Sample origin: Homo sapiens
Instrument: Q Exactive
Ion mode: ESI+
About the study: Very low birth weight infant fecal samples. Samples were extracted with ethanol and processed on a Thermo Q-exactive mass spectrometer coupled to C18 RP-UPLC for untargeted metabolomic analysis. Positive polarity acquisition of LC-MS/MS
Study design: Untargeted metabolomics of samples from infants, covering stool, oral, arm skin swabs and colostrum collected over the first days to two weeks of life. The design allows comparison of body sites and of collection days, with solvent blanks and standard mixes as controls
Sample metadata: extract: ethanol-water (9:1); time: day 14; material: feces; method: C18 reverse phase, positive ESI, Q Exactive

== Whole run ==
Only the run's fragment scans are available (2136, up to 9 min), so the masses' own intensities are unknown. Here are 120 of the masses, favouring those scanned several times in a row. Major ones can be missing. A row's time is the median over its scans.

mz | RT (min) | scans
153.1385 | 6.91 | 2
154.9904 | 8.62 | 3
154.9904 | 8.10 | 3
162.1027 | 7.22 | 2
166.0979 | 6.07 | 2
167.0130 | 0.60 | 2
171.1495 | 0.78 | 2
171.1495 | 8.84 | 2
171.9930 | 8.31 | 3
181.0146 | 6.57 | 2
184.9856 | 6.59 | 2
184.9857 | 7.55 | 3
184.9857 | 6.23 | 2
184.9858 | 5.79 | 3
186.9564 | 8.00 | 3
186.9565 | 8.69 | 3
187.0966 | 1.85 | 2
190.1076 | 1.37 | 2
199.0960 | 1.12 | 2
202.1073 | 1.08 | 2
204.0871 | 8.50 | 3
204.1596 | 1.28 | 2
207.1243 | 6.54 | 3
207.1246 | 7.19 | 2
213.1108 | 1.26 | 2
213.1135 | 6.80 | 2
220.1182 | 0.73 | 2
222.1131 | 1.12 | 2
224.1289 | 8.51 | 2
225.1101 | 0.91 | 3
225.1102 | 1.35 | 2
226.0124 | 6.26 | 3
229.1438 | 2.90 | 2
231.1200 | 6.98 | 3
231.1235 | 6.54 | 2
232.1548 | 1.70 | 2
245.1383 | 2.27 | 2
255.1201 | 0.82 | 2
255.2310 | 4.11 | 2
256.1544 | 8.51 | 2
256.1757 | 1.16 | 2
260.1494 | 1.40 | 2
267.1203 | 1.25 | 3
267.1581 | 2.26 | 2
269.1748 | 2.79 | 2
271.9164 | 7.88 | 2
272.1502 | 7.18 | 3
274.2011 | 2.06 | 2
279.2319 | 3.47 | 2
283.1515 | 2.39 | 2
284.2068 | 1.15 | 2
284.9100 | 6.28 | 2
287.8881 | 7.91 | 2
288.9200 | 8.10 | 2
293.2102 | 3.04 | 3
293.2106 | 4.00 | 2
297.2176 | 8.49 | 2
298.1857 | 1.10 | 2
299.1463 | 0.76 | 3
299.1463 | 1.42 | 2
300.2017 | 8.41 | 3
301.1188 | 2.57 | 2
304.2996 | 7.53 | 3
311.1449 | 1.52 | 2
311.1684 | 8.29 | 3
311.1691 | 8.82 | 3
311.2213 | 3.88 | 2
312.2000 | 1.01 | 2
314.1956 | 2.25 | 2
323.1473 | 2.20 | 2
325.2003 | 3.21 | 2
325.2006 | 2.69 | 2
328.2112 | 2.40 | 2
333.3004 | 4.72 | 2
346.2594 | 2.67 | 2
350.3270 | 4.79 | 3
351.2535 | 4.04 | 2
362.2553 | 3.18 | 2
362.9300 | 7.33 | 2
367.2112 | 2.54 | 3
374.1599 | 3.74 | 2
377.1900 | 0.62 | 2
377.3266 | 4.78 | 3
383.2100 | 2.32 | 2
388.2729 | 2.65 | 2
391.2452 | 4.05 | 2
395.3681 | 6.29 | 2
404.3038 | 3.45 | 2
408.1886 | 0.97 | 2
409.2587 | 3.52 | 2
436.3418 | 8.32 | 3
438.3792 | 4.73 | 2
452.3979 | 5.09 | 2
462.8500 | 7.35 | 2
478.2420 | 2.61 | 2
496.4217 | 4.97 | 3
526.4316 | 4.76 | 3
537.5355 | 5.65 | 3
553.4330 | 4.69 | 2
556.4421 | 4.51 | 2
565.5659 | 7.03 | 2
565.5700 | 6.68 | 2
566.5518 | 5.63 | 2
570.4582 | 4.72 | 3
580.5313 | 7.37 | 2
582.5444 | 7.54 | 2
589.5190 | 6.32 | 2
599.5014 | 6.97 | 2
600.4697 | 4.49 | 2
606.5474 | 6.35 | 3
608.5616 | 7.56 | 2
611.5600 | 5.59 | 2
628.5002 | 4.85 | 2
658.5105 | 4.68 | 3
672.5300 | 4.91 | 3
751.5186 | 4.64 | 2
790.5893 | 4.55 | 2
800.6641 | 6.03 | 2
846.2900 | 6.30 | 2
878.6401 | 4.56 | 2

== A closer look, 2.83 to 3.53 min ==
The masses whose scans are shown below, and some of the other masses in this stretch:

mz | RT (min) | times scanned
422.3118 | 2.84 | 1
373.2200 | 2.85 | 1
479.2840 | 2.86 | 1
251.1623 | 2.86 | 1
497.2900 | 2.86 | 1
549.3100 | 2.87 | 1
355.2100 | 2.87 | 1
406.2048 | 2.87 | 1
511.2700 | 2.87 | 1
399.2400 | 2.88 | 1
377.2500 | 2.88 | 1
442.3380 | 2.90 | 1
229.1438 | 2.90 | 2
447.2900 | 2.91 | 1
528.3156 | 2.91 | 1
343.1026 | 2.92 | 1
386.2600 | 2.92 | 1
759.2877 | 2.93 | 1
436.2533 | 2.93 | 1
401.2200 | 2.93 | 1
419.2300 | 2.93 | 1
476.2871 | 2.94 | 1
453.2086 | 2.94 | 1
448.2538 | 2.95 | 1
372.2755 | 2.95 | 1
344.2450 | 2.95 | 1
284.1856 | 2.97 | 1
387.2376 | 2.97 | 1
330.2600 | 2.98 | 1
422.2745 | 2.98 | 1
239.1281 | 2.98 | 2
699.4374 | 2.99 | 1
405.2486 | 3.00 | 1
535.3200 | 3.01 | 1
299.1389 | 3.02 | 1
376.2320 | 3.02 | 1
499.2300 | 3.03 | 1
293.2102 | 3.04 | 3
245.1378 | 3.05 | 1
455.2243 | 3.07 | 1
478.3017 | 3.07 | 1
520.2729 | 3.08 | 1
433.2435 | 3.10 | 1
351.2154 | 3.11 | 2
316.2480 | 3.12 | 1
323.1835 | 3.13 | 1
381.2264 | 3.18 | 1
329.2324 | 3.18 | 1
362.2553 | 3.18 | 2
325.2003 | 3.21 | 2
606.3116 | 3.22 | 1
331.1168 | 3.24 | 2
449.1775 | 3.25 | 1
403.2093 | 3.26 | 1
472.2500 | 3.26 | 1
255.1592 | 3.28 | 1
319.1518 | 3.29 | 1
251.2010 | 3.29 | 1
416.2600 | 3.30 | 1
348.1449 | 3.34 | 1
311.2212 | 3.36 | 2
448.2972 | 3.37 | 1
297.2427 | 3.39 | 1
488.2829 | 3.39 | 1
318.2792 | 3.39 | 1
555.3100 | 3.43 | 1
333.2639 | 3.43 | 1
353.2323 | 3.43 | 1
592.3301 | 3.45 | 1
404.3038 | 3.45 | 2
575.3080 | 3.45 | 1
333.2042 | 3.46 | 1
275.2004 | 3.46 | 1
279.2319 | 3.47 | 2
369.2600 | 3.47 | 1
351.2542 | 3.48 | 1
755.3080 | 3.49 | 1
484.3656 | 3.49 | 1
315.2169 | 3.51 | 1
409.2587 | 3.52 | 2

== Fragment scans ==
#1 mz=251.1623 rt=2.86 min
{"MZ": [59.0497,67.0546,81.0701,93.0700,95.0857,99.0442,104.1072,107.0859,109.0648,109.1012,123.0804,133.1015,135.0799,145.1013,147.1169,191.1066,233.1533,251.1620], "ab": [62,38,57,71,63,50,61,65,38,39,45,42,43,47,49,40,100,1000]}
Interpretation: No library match. No confident formula. Small ions: 147.1169 C11H15+, 109.1012 C8H13+, 104.1072 C5H14NO+, 95.0857 C7H11+, 93.0700 C7H9+, 81.0701 C6H9+, 67.0546 C5H7+, 59.0497 C3H7O+.

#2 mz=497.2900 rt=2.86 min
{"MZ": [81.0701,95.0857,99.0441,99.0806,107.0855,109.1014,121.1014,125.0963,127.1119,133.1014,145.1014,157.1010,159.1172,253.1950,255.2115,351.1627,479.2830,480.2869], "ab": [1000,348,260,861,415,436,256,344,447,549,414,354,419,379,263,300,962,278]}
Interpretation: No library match. Ranked ion formulas (unconfirmed): C31H37N4O2+, score 0.14. Small ions: 159.1172 C12H15+, 157.1010 C12H13+, 145.1014 C11H13+, 133.1014 C10H13+, 121.1014 C9H13+, 109.1014 C8H13+, 107.0855 C8H11+, 95.0857 C7H11+, 81.0701 C6H9+.

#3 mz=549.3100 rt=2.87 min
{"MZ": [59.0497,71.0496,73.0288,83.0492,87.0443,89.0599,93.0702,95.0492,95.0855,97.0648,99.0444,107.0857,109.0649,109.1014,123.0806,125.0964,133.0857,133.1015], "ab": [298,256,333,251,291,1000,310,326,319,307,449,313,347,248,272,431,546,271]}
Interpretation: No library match. Ranked ion formulas (unconfirmed): C27H49O9S+, score 0.28. Small ions: 133.1015 C10H13+, 109.1014 C8H13+, 107.0857 C8H11+, 95.0855 C7H11+, 93.0702 C7H9+, 89.0599 C4H9O2+, 87.0443 C4H7O2+, 73.0288 C3H5O2+, 71.0496 C4H7O+, 59.0497 C3H7O+.

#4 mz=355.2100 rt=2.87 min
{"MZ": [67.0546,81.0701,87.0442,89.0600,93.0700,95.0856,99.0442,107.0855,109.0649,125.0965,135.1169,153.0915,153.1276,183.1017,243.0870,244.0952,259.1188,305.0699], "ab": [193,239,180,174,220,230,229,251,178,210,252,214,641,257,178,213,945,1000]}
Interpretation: C19H31O6+; most likely C19H30O6 as [M+H]+. No structure assigned. A better scan would help confirm this. Estimated probability 0.78.
Peak formulas, by exact mass:
- 259.1188 = C12H19O6+ loss of C7H12
- 244.0952 = C11H16O6+•
- 243.0870 = C11H15O6+ loss of C8H16
- 183.1017 = C10H15O3+ loss of C9H16O3
- 153.1276 = C10H17O+
- 153.0915 = C9H13O2+
- 135.1169 = C10H15+
- 125.0965 = C8H13O+
- 109.0649 = C7H9O+
- 107.0855 = C8H11+
- 99.0442 = C5H7O2+
- 95.0856 = C7H11+
- 93.0700 = C7H9+
- 89.0600 = C4H9O2+
- 87.0442 = C4H7O2+
- 81.0701 = C6H9+
- 67.0546 = C5H7+

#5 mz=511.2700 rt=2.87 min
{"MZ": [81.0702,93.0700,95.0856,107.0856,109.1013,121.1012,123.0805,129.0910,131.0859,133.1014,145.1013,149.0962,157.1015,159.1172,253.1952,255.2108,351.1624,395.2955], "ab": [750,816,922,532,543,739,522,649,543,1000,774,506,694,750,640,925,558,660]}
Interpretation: C27H43O7S+; most likely C27H42O7S as [M+H]+. No structure assigned. Estimated probability 0.85.
Peak formulas, by exact mass:
- 351.1624 = C19H27O4S+ loss of C8H16O3
- 255.2108 = C19H27+
- 253.1952 = C19H25+
- 159.1172 = C12H15+
- 157.1015 = C12H13+
- 149.0962 = C10H13O+
- 145.1013 = C11H13+
- 133.1014 = C10H13+
- 131.0859 = C10H11+
- 129.0910 = C7H13O2+
- 123.0805 = C8H11O+
- 121.1012 = C9H13+
- 109.1013 = C8H13+
- 107.0856 = C8H11+
- 95.0856 = C7H11+
- 93.0700 = C7H9+
- 81.0702 = C6H9+

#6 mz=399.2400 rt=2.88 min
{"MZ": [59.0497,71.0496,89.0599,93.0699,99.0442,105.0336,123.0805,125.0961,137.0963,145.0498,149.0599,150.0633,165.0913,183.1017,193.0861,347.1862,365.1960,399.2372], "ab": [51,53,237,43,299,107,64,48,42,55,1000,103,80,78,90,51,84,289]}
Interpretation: Best ion formula, uncertain: C21H35O7+. Estimated probability 0.57.
Possible structures for C21H34O7 [M+H]+ (probability):
- CCCCOCCOCCOCCOCCOCCOC(=O)c1ccccc1, p=0.46
- none of these, p=0.54
Peak formulas, by exact mass:
- 399.2372 = C21H35O7+ precursor
- 365.1960 = C20H29O6+
- 347.1862 = C20H27O5+
- 193.0861 = C11H13O3+
- 183.1017 = C10H15O3+
- 165.0913 = C10H13O2+
- 149.0599 = C9H9O2+
- 145.0498 = C6H9O4+
- 137.0963 = C9H13O+
- 125.0961 = C8H13O+
- 123.0805 = C8H11O+
- 105.0336 = C7H5O+
- 99.0442 = C5H7O2+
- 93.0699 = C7H9+
- 89.0599 = C4H9O2+
- 71.0496 = C4H7O+
- 59.0497 = C3H7O+

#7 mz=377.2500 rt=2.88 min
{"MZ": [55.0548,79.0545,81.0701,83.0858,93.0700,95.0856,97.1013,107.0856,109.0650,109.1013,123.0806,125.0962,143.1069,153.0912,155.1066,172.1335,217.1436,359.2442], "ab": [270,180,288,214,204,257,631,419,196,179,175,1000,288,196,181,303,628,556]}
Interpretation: Best ion formula, uncertain: C19H37O7+.
Peak formulas, by exact mass:
- 359.2442 = C19H35O6+ loss of H2O
- 217.1436 = C11H21O4+ loss of C8H16O3
- 155.1066 = C9H15O2+
- 153.0912 = C9H13O2+
- 143.1069 = C8H15O2+
- 125.0962 = C8H13O+
- 123.0806 = C8H11O+
- 109.1013 = C8H13+
- 109.0650 = C7H9O+
- 107.0856 = C8H11+
- 97.1013 = C7H13+
- 95.0856 = C7H11+
- 93.0700 = C7H9+
- 83.0858 = C6H11+
- 81.0701 = C6H9+
- 79.0545 = C6H7+
- 55.0548 = C4H7+

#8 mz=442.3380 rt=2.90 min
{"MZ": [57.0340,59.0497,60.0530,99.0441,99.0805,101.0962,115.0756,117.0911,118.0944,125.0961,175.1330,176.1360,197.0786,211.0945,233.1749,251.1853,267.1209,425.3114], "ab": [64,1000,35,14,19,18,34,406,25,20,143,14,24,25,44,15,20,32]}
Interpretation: [M+NH4]+ of C21H44O8, probably PPG (7), CC(O)COC(C)COC(C)COC(C)COC(C)COC(C)COC(C)CO. Estimated probability 0.85. Class: Organooxygen compounds.
Possible structures for C21H44O8 [M+NH4]+ (probability):
- PPG (7), CC(O)COC(C)COC(C)COC(C)COC(C)COC(C)COC(C)CO, p=0.85
- CC(O)COCC(C)OCC(C)OCC(C)OCC(C)OCC(C)OCC(C)O, p=0.03
- none of these, p=0.12
Peak formulas, by exact mass:
- 233.1749 = C12H25O4+
- 175.1330 = C9H19O3+
- 117.0911 = C6H13O2+
- 59.0497 = C3H7O+
- 57.0340 = C3H5O+

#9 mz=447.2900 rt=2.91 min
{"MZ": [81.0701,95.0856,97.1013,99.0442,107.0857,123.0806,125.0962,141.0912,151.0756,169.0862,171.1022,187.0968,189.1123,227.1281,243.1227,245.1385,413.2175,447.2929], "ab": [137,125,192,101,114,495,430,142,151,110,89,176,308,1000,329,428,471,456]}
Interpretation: Comes out with scan 8, and together they fit one molecule, C21H44O8, as [M+NH4]+ there and [M+Na]+ here. [M+Na]+ of C21H44O8; a weak lead is PPG (7), CC(O)COC(C)COC(C)COC(C)COC(C)COC(C)COC(C)CO or something close to it. Another ion of the same compound would help confirm this. Estimated probability 0.52.
Peak formulas, by exact mass:
- 447.2929 = C21H44NaO8+ precursor
- 245.1385 = C12H21O5+
- 243.1227 = C12H19O5+
- 227.1281 = C12H19O4+
- 189.1123 = C9H17O4+
- 187.0968 = C9H15O4+
- 171.1022 = C9H15O3+
- 169.0862 = C9H13O3+
- 151.0756 = C9H11O2+
- 141.0912 = C8H13O2+
- 125.0962 = C8H13O+
- 123.0806 = C8H11O+
- 107.0857 = C8H11+
- 99.0442 = C5H7O2+
- 97.1013 = C7H13+
- 95.0856 = C7H11+
- 81.0701 = C6H9+

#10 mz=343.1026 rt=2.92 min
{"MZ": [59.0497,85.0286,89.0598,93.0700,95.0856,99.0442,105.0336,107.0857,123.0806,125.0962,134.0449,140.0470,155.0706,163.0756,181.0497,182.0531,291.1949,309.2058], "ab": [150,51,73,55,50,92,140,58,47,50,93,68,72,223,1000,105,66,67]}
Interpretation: Best ion formula, uncertain: C15H19O9+. Estimated probability 0.67.
Peak formulas, by exact mass:
- 181.0497 = C9H9O4+ loss of C6H10O5
- 163.0756 = C10H11O2+ loss of C5H8O7
- 155.0706 = C8H11O3+ loss of C7H8O6
- 125.0962 = C8H13O+
- 123.0806 = C8H11O+
- 107.0857 = C8H11+
- 105.0336 = C7H5O+
- 99.0442 = C5H7O2+
- 95.0856 = C7H11+
- 93.0700 = C7H9+
- 89.0598 = C4H9O2+
- 85.0286 = C4H5O2+
- 59.0497 = C3H7O+

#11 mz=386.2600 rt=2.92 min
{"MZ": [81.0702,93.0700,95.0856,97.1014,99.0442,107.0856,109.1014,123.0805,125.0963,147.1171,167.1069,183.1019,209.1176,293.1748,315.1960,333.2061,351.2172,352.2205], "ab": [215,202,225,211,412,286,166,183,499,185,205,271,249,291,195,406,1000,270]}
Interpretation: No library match. No confident formula. Small ions: 147.1171 C11H15+, 109.1014 C8H13+, 107.0856 C8H11+, 97.1014 C7H13+, 95.0856 C7H11+, 93.0700 C7H9+, 81.0702 C6H9+.

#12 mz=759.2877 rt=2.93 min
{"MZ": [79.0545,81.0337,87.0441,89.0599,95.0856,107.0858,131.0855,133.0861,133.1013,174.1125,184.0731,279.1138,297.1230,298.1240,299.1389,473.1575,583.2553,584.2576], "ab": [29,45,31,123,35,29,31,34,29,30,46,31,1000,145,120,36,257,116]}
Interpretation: C39H43N4O12+; most likely C39H42N4O12 as [M+H]+. No structure assigned. Estimated probability 0.84. Class: Tetrapyrroles and derivatives.
Peak formulas, by exact mass:
- 583.2553 = C33H35N4O6+ loss of C6H8O6
- 299.1389 = C17H19N2O3+
- 297.1230 = C17H17N2O3+
- 89.0599 = C4H9O2+
- 81.0337 = C5H5O+

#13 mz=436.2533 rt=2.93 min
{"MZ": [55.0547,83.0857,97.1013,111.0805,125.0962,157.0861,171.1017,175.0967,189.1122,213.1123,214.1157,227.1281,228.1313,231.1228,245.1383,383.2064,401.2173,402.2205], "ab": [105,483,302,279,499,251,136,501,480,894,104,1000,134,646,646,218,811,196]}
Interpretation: Best ion formula, uncertain: C20H38NO9+.
Peak formulas, by exact mass:
- 401.2173 = C20H33O8+ loss of H2O + NH3
- 383.2064 = C20H31O7+ loss of 2 H2O + NH3
- 245.1383 = C12H21O5+ loss of C8H17NO4
- 231.1228 = C11H19O5+
- 227.1281 = C12H19O4+
- 213.1123 = C11H17O4+
- 189.1122 = C9H17O4+
- 175.0967 = C8H15O4+
- 171.1017 = C9H15O3+
- 157.0861 = C8H13O3+
- 125.0962 = C8H13O+
- 111.0805 = C7H11O+
- 97.1013 = C7H13+
- 83.0857 = C6H11+
- 55.0547 = C4H7+

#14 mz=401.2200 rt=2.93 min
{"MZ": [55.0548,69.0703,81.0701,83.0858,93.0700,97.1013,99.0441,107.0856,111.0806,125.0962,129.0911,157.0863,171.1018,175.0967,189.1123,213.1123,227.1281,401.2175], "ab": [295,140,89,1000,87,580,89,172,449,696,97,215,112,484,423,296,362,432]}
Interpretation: Best ion formula, uncertain: C20H33O8+. Estimated probability 0.70.
Peak formulas, by exact mass:
- 401.2175 = C20H33O8+ precursor
- 227.1281 = C12H19O4+ loss of C8H14O4
- 213.1123 = C11H17O4+ loss of C9H16O4
- 189.1123 = C9H17O4+
- 175.0967 = C8H15O4+
- 171.1018 = C9H15O3+
- 157.0863 = C8H13O3+
- 129.0911 = C7H13O2+
- 125.0962 = C8H13O+
- 111.0806 = C7H11O+
- 107.0856 = C8H11+
- 99.0441 = C5H7O2+
- 97.1013 = C7H13+
- 93.0700 = C7H9+
- 83.0858 = C6H11+
- 81.0701 = C6H9+
- 69.0703 = C5H9+
- 55.0548 = C4H7+

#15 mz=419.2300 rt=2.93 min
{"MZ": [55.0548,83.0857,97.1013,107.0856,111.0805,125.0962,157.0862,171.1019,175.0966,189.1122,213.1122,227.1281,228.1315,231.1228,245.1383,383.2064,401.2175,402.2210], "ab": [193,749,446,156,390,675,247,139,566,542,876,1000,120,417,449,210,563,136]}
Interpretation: Best ion formula, uncertain: C20H35O9+.
Peak formulas, by exact mass:
- 401.2175 = C20H33O8+ loss of H2O
- 383.2064 = C20H31O7+ loss of 2 H2O
- 245.1383 = C12H21O5+ loss of C8H14O4
- 231.1228 = C11H19O5+ loss of C9H16O4
- 227.1281 = C12H19O4+ loss of C8H16O5
- 213.1122 = C11H17O4+
- 189.1122 = C9H17O4+
- 175.0966 = C8H15O4+
- 171.1019 = C9H15O3+
- 157.0862 = C8H13O3+
- 125.0962 = C8H13O+
- 111.0805 = C7H11O+
- 107.0856 = C8H11+
- 97.1013 = C7H13+
- 83.0857 = C6H11+
- 55.0548 = C4H7+

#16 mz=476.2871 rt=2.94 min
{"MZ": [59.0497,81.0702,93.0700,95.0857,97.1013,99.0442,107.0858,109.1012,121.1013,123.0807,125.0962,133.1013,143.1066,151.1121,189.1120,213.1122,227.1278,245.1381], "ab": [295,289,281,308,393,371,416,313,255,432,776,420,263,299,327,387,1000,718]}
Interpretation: Best ion formula, uncertain: C23H42NO9+. A better scan would help confirm this. Estimated probability 0.74.
Peak formulas, by exact mass:
- 245.1381 = C12H21O5+
- 227.1278 = C12H19O4+
- 213.1122 = C11H17O4+
- 189.1120 = C9H17O4+
- 151.1121 = C10H15O+
- 143.1066 = C8H15O2+
- 133.1013 = C10H13+
- 125.0962 = C8H13O+
- 123.0807 = C8H11O+
- 121.1013 = C9H13+
- 109.1012 = C8H13+
- 107.0858 = C8H11+
- 99.0442 = C5H7O2+
- 97.1013 = C7H13+
- 95.0857 = C7H11+
- 93.0700 = C7H9+
- 81.0702 = C6H9+
- 59.0497 = C3H7O+

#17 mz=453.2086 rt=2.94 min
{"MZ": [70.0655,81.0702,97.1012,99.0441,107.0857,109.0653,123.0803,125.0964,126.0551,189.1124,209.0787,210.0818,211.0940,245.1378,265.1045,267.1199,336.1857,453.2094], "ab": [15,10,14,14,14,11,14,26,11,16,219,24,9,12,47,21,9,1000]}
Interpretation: C21H34NaO9+; most likely C21H34O9 as [M+Na]+. No structure assigned. Estimated probability 0.87.
Peak formulas, by exact mass:
- 453.2094 = C21H34NaO9+ precursor
- 267.1199 = C12H20NaO5+ loss of C9H14O4
- 265.1045 = C12H18NaO5+ loss of C9H16O4
- 211.0940 = C9H16NaO4+
- 209.0787 = C9H14NaO4+
- 189.1124 = C9H17O4+
- 125.0964 = C8H13O+
- 123.0803 = C8H11O+
- 109.0653 = C7H9O+
- 107.0857 = C8H11+
- 99.0441 = C5H7O2+
- 97.1012 = C7H13+
- 81.0702 = C6H9+

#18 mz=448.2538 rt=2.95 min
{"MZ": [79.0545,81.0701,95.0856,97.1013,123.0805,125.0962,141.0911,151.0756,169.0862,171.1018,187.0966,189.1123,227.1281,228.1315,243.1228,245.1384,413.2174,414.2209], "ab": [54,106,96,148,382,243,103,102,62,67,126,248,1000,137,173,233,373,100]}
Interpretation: Appears at about the same time as scan 17, and together they fit one molecule, C21H34O9, as [M+Na]+ there and [M+NH4]+ here. The ion is then C21H38NO9+.
Peak formulas, by exact mass:
- 413.2174 = C21H33O8+ loss of H2O + NH3
- 245.1384 = C12H21O5+
- 243.1228 = C12H19O5+
- 227.1281 = C12H19O4+
- 189.1123 = C9H17O4+
- 187.0966 = C9H15O4+
- 171.1018 = C9H15O3+
- 169.0862 = C9H13O3+
- 151.0756 = C9H11O2+
- 141.0911 = C8H13O2+
- 125.0962 = C8H13O+
- 123.0805 = C8H11O+
- 97.1013 = C7H13+
- 95.0856 = C7H11+
- 81.0701 = C6H9+
- 79.0545 = C6H7+

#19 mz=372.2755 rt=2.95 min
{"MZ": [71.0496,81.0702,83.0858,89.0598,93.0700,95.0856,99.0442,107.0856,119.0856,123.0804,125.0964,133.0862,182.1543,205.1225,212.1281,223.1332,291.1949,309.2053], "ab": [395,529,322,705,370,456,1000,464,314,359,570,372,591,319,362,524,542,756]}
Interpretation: The ion is C20H38NO5+. Estimated probability 0.99.
Peak formulas, by exact mass:
- 309.2053 = C18H29O4+
- 291.1949 = C18H27O3+
- 212.1281 = C11H18NO3+ loss of C9H20O2
- 182.1543 = C11H20NO+ loss of C9H18O4
- 125.0964 = C8H13O+
- 123.0804 = C8H11O+
- 119.0856 = C9H11+
- 107.0856 = C8H11+
- 99.0442 = C5H7O2+
- 95.0856 = C7H11+
- 93.0700 = C7H9+
- 83.0858 = C6H11+
- 81.0702 = C6H9+
- 71.0496 = C4H7O+

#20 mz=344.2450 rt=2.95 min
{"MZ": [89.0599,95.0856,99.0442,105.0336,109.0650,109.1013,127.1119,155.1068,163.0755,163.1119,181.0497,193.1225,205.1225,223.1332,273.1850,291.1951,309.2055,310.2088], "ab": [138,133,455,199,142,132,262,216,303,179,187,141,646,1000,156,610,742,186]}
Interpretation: C18H34NO5+; most likely C18H30O5 as [M+NH4]+. No structure assigned. Estimated probability 0.89.
Peak formulas, by exact mass:
- 309.2055 = C18H29O4+ loss of H2O + NH3
- 291.1951 = C18H27O3+ loss of 2 H2O + NH3
- 273.1850 = C18H25O2+
- 181.0497 = C9H9O4+
- 163.1119 = C11H15O+
- 163.0755 = C10H11O2+
- 155.1068 = C9H15O2+ loss of C9H19NO3
- 127.1119 = C8H15O+
- 109.1013 = C8H13+
- 109.0650 = C7H9O+
- 105.0336 = C7H5O+
- 99.0442 = C5H7O2+
- 95.0856 = C7H11+

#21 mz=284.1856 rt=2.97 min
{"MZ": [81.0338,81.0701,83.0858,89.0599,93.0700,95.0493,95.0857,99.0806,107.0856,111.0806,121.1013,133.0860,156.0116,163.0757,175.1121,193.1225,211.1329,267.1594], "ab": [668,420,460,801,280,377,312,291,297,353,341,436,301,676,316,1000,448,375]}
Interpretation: C15H26NO4+; most likely C15H22O4 as [M+NH4]+. No structure assigned. Estimated probability 0.81.
Peak formulas, by exact mass:
- 267.1594 = C15H23O4+ loss of NH3
- 211.1329 = C12H19O3+ loss of C3H7NO
- 193.1225 = C12H17O2+ loss of C3H9NO2
- 175.1121 = C12H15O+
- 121.1013 = C9H13+ loss of C6H13NO4
- 111.0806 = C7H11O+ loss of C8H15NO3
- 107.0856 = C8H11+ loss of C7H15NO4
- 99.0806 = C6H11O+ loss of C9H15NO3
- 95.0857 = C7H11+ loss of C8H15NO4
- 95.0493 = C6H7O+ loss of C9H19NO3
- 93.0700 = C7H9+ loss of C8H17NO4
- 83.0858 = C6H11+
- 81.0701 = C6H9+
- 81.0338 = C5H5O+

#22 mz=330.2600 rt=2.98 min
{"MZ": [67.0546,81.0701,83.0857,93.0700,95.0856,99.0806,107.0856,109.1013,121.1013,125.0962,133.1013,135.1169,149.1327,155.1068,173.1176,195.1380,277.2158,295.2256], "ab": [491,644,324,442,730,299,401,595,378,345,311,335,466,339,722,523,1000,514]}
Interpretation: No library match. No confident formula. Small ions: 121.1013 C9H13+, 109.1013 C8H13+, 107.0856 C8H11+, 95.0856 C7H11+, 93.0700 C7H9+, 83.0857 C6H11+, 81.0701 C6H9+, 67.0546 C5H7+.

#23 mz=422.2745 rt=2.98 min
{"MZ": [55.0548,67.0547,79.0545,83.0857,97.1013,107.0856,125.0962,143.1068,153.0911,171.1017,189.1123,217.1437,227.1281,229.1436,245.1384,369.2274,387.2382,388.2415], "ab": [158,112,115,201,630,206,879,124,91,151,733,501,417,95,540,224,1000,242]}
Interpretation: Best ion formula, uncertain: C20H40NO8+.
Peak formulas, by exact mass:
- 387.2382 = C20H35O7+ loss of H2O + NH3
- 369.2274 = C20H33O6+ loss of 2 H2O + NH3
- 245.1384 = C12H21O5+ loss of C8H19NO3
- 229.1436 = C12H21O4+ loss of C8H19NO4
- 227.1281 = C12H19O4+
- 217.1437 = C11H21O4+
- 189.1123 = C9H17O4+
- 171.1017 = C9H15O3+
- 153.0911 = C9H13O2+
- 143.1068 = C8H15O2+
- 125.0962 = C8H13O+
- 107.0856 = C8H11+
- 97.1013 = C7H13+
- 83.0857 = C6H11+
- 79.0545 = C6H7+
- 67.0547 = C5H7+
- 55.0548 = C4H7+

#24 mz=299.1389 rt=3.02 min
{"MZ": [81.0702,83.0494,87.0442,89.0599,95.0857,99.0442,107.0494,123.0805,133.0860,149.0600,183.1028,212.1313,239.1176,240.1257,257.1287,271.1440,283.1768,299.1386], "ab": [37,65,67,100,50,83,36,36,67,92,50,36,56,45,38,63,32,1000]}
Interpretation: Best ion formula, uncertain: C17H19N2O3+. A better scan would help confirm this. Estimated probability 0.69.
Peak formulas, by exact mass:
- 299.1386 = C17H19N2O3+ precursor
- 271.1440 = C16H19N2O2+ loss of CO
- 257.1287 = C15H17N2O2+ loss of C2H2O
- 240.1257 = C15H16N2O+•
- 239.1176 = C15H15N2O+ loss of C2H4O2
- 212.1313 = C14H16N2+•
- 183.1028 = C10H15O3+ loss of C7H4N2
- 149.0600 = C9H9O2+ loss of C8H10N2O
- 123.0805 = C8H11O+ loss of C9H8N2O2
- 107.0494 = C7H7O+ loss of C10H12N2O2
- 99.0442 = C5H7O2+
- 95.0857 = C7H11+
- 87.0442 = C4H7O2+
- 83.0494 = C5H7O+
- 81.0702 = C6H9+

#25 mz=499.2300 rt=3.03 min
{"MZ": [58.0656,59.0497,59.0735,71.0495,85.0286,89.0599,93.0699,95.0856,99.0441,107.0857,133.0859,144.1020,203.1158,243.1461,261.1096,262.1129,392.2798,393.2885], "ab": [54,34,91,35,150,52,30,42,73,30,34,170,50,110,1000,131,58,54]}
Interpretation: Best ion formula, uncertain: C23H40KO9+. Another ion of the same compound would help confirm this. Estimated probability 0.74.
Peak formulas, by exact mass:
- 261.1096 = C10H22KO5+
- 99.0441 = C5H7O2+
- 95.0856 = C7H11+
- 89.0599 = C4H9O2+
- 85.0286 = C4H5O2+

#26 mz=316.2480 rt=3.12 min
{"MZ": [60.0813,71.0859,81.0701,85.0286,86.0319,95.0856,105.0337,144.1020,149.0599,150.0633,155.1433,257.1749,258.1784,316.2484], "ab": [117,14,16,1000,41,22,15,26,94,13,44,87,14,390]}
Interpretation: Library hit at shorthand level: CAR 10:0 | C17H33NO4 | [M+H]+. Branching and the place of the chain on the backbone are not determined. (acylcarnitine).
Peak formulas, by exact mass:
- 316.2484 = C17H34NO4+ precursor
- 257.1749 = C14H25O4+ loss of C3H9N
- 155.1433 = C10H19O+ loss of C7H15NO3
- 144.1020 = C7H14NO2+ loss of C10H20O2
- 95.0856 = C7H11+
- 85.0286 = C4H5O2+
- 81.0701 = C6H9+
- 71.0859 = C5H11+
- 60.0813 = C3H10N+

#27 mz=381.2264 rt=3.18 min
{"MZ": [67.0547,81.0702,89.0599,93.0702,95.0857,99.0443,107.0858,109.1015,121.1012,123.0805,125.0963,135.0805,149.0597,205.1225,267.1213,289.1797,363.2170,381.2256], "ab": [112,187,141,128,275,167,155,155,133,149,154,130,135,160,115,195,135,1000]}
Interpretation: Best ion formula, uncertain: C21H33O6+. Estimated probability 0.83.
Peak formulas, by exact mass:
- 381.2256 = C21H33O6+ precursor
- 363.2170 = C21H31O5+ loss of H2O
- 289.1797 = C18H25O3+ loss of C3H8O3
- 267.1213 = C14H19O5+ loss of C7H14O
- 205.1225 = C13H17O2+ loss of C8H16O4
- 149.0597 = C9H9O2+
- 135.0805 = C9H11O+
- 125.0963 = C8H13O+
- 123.0805 = C8H11O+
- 121.1012 = C9H13+
- 109.1015 = C8H13+
- 107.0858 = C8H11+
- 99.0443 = C5H7O2+
- 95.0857 = C7H11+
- 93.0702 = C7H9+
- 81.0702 = C6H9+
- 67.0547 = C5H7+

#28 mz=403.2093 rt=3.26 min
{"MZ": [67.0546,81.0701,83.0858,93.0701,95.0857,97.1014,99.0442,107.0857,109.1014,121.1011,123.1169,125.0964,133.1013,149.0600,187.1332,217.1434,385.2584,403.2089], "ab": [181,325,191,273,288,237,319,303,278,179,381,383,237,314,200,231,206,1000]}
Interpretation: Tentatively the lipid MG 18:5;O2 (C21H32O6, [M+Na]+). Another ion of the same compound would help confirm this. Estimated probability 0.68.
Peak formulas, by exact mass:
- 403.2089 = C21H32NaO6+ precursor
- 217.1434 = C11H21O4+ loss of C10H11NaO2
- 187.1332 = C10H19O3+
- 149.0600 = C9H9O2+
- 133.1013 = C10H13+
- 125.0964 = C8H13O+
- 123.1169 = C9H15+
- 121.1011 = C9H13+
- 109.1014 = C8H13+
- 107.0857 = C8H11+
- 99.0442 = C5H7O2+
- 97.1014 = C7H13+
- 95.0857 = C7H11+
- 93.0701 = C7H9+
- 83.0858 = C6H11+
- 81.0701 = C6H9+
- 67.0546 = C5H7+

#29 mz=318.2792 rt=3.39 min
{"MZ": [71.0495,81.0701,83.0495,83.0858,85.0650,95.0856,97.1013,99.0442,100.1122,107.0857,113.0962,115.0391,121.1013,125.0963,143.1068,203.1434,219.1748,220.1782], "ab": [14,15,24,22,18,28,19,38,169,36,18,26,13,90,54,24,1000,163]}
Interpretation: The ion is C21H36NO+. Estimated probability 1.00.
Peak formulas, by exact mass:
- 219.1748 = C15H23O+ loss of C6H13N
- 125.0963 = C8H13O+ loss of C13H23N
- 100.1122 = C6H14N+

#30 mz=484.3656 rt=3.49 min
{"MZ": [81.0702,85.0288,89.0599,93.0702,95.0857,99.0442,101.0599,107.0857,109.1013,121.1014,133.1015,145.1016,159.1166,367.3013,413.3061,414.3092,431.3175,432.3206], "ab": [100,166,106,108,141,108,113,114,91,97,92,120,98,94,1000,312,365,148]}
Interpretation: C27H50NO6+; most likely C27H46O6 as [M+NH4]+. No structure assigned. Estimated probability 0.93. Class: Steroids and steroid derivatives.
Possible structures for C27H46O6 [M+NH4]+ (probability):
- CC(CCC(O)C(C)C(=O)O)C1CCC2C3C(O)CC4CC(O)CCC4(C)C3CC(O)C12C, p=0.13
- CC(CCCC(C)(O)C(=O)O)C1CCC2C3C(O)CC4CC(O)CCC4(C)C3CC(O)C12C, p=0.11
- CC(CCC(O)C(C)C(=O)O)C1C(O)CC2C3C(O)CC4CC(O)CCC4(C)C3CCC21C, p=0.03
- none of these, p=0.73
Peak formulas, by exact mass:
- 431.3175 = C27H43O4+ loss of 2 H2O + NH3
- 413.3061 = C27H41O3+
- 367.3013 = C26H39O+
- 159.1166 = C12H15+
- 145.1016 = C11H13+
- 133.1015 = C10H13+
- 121.1014 = C9H13+
- 109.1013 = C8H13+
- 107.0857 = C8H11+
- 101.0599 = C5H9O2+
- 99.0442 = C5H7O2+
- 95.0857 = C7H11+
- 93.0702 = C7H9+
- 85.0288 = C4H5O2+
- 81.0702 = C6H9+

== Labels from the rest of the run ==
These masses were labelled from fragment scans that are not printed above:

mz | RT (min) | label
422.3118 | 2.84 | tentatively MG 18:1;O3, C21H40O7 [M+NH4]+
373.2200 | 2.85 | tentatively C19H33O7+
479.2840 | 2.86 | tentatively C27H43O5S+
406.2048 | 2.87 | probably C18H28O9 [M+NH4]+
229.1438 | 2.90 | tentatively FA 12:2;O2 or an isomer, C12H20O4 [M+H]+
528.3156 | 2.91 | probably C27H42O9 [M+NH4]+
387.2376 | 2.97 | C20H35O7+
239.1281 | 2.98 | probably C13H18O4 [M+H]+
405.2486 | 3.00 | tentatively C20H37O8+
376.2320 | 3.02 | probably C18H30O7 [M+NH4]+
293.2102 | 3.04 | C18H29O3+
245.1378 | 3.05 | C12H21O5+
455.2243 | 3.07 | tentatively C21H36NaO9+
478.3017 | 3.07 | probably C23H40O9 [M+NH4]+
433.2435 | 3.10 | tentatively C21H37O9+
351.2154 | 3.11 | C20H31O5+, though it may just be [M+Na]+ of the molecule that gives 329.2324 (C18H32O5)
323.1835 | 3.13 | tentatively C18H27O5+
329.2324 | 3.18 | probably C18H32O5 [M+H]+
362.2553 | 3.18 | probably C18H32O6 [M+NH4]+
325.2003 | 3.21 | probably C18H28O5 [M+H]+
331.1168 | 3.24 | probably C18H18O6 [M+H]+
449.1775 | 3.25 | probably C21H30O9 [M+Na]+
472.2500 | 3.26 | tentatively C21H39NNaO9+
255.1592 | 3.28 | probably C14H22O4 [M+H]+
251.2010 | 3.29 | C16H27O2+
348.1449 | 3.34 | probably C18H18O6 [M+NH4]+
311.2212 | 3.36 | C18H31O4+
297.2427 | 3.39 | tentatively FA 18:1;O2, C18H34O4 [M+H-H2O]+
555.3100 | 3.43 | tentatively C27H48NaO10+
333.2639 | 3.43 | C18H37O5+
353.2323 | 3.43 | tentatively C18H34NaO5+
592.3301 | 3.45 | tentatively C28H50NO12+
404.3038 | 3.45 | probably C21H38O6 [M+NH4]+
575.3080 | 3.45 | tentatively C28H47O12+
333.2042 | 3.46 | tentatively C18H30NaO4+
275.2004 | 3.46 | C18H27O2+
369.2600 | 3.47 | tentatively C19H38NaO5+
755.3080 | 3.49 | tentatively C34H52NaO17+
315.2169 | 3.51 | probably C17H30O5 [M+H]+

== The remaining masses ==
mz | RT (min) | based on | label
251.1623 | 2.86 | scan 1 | unknown
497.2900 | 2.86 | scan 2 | unknown
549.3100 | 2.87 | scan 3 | unknown
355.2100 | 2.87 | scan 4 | probably C19H30O6 [M+H]+
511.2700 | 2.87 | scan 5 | probably C27H42O7S [M+H]+
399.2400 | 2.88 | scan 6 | tentatively C21H35O7+
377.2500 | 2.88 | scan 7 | tentatively C19H37O7+
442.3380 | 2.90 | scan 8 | likely PPG (7), C21H44O8 [M+NH4]+, usually a lab contaminant
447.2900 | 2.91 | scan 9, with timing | probably [M+Na]+ of the molecule that gives 442.3380 (likely PPG (7)), usually a lab contaminant
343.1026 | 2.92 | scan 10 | tentatively C15H19O9+
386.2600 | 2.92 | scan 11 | unknown
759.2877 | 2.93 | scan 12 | probably C39H42N4O12 [M+H]+
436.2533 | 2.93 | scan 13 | tentatively C20H38NO9+
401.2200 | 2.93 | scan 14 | tentatively C20H33O8+
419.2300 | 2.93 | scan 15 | tentatively C20H35O9+
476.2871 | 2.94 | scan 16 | tentatively C23H42NO9+
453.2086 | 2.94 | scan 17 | probably C21H34O9 [M+Na]+
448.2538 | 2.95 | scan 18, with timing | probably [M+NH4]+ of the molecule that gives 453.2086 (C21H34O9)
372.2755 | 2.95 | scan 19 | C20H38NO5+
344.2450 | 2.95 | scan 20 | probably C18H30O5 [M+NH4]+
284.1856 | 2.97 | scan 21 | probably C15H22O4 [M+NH4]+
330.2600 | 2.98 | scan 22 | unknown
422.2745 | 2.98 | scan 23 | tentatively C20H40NO8+
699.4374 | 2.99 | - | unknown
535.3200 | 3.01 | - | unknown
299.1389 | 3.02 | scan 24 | tentatively C17H19N2O3+
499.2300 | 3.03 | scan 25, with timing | tentatively C23H40KO9+, though it may just be [2M+Na]+ of the molecule that gives 239.1281 (C13H18O4)
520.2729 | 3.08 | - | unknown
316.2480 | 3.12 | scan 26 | putatively CAR 10:0, C17H33NO4 [M+H]+
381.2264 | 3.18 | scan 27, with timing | probably [M+H]+ of the molecule that gives 403.2093 (tentatively MG 18:5;O2)
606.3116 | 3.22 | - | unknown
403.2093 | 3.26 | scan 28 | tentatively MG 18:5;O2, C21H32O6 [M+Na]+
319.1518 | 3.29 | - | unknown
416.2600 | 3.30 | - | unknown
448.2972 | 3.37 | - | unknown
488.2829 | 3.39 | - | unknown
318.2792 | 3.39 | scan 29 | C21H36NO+
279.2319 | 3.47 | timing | probably [M+H-2H2O]+ of the molecule that gives 297.2427 (tentatively FA 18:1;O2)
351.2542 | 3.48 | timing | probably [M+H-2H2O]+ of the molecule that gives 404.3038 (C21H38O6)
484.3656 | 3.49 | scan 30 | probably C27H46O6 [M+NH4]+
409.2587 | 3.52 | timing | probably [M+Na]+ of the molecule that gives 404.3038 (C21H38O6)

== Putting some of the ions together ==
- At 2.90 min, 2 masses probably come from one molecule, likely PPG (7) (C21H44O8), usually a lab contaminant: 442.3380 [M+NH4]+ and 447.2900 [M+Na]+.
- At 2.94 min, 2 masses probably come from one molecule, C21H34O9: 453.2086 [M+Na]+ and 448.2538 [M+NH4]+.
- At 3.26 min, 2 masses probably come from one molecule, tentatively MG 18:5;O2 (C21H32O6): 403.2093 [M+Na]+ and 381.2264 [M+H]+.
- At 3.39 min, 2 masses probably come from one molecule, tentatively FA 18:1;O2 (C18H34O4): 297.2427 [M+H-H2O]+ and 279.2319 [M+H-2H2O]+.
- At 3.45 min, 3 masses probably come from one molecule, C21H38O6: 404.3038 [M+NH4]+, 409.2587 [M+Na]+ and 351.2542 [M+H-2H2O]+.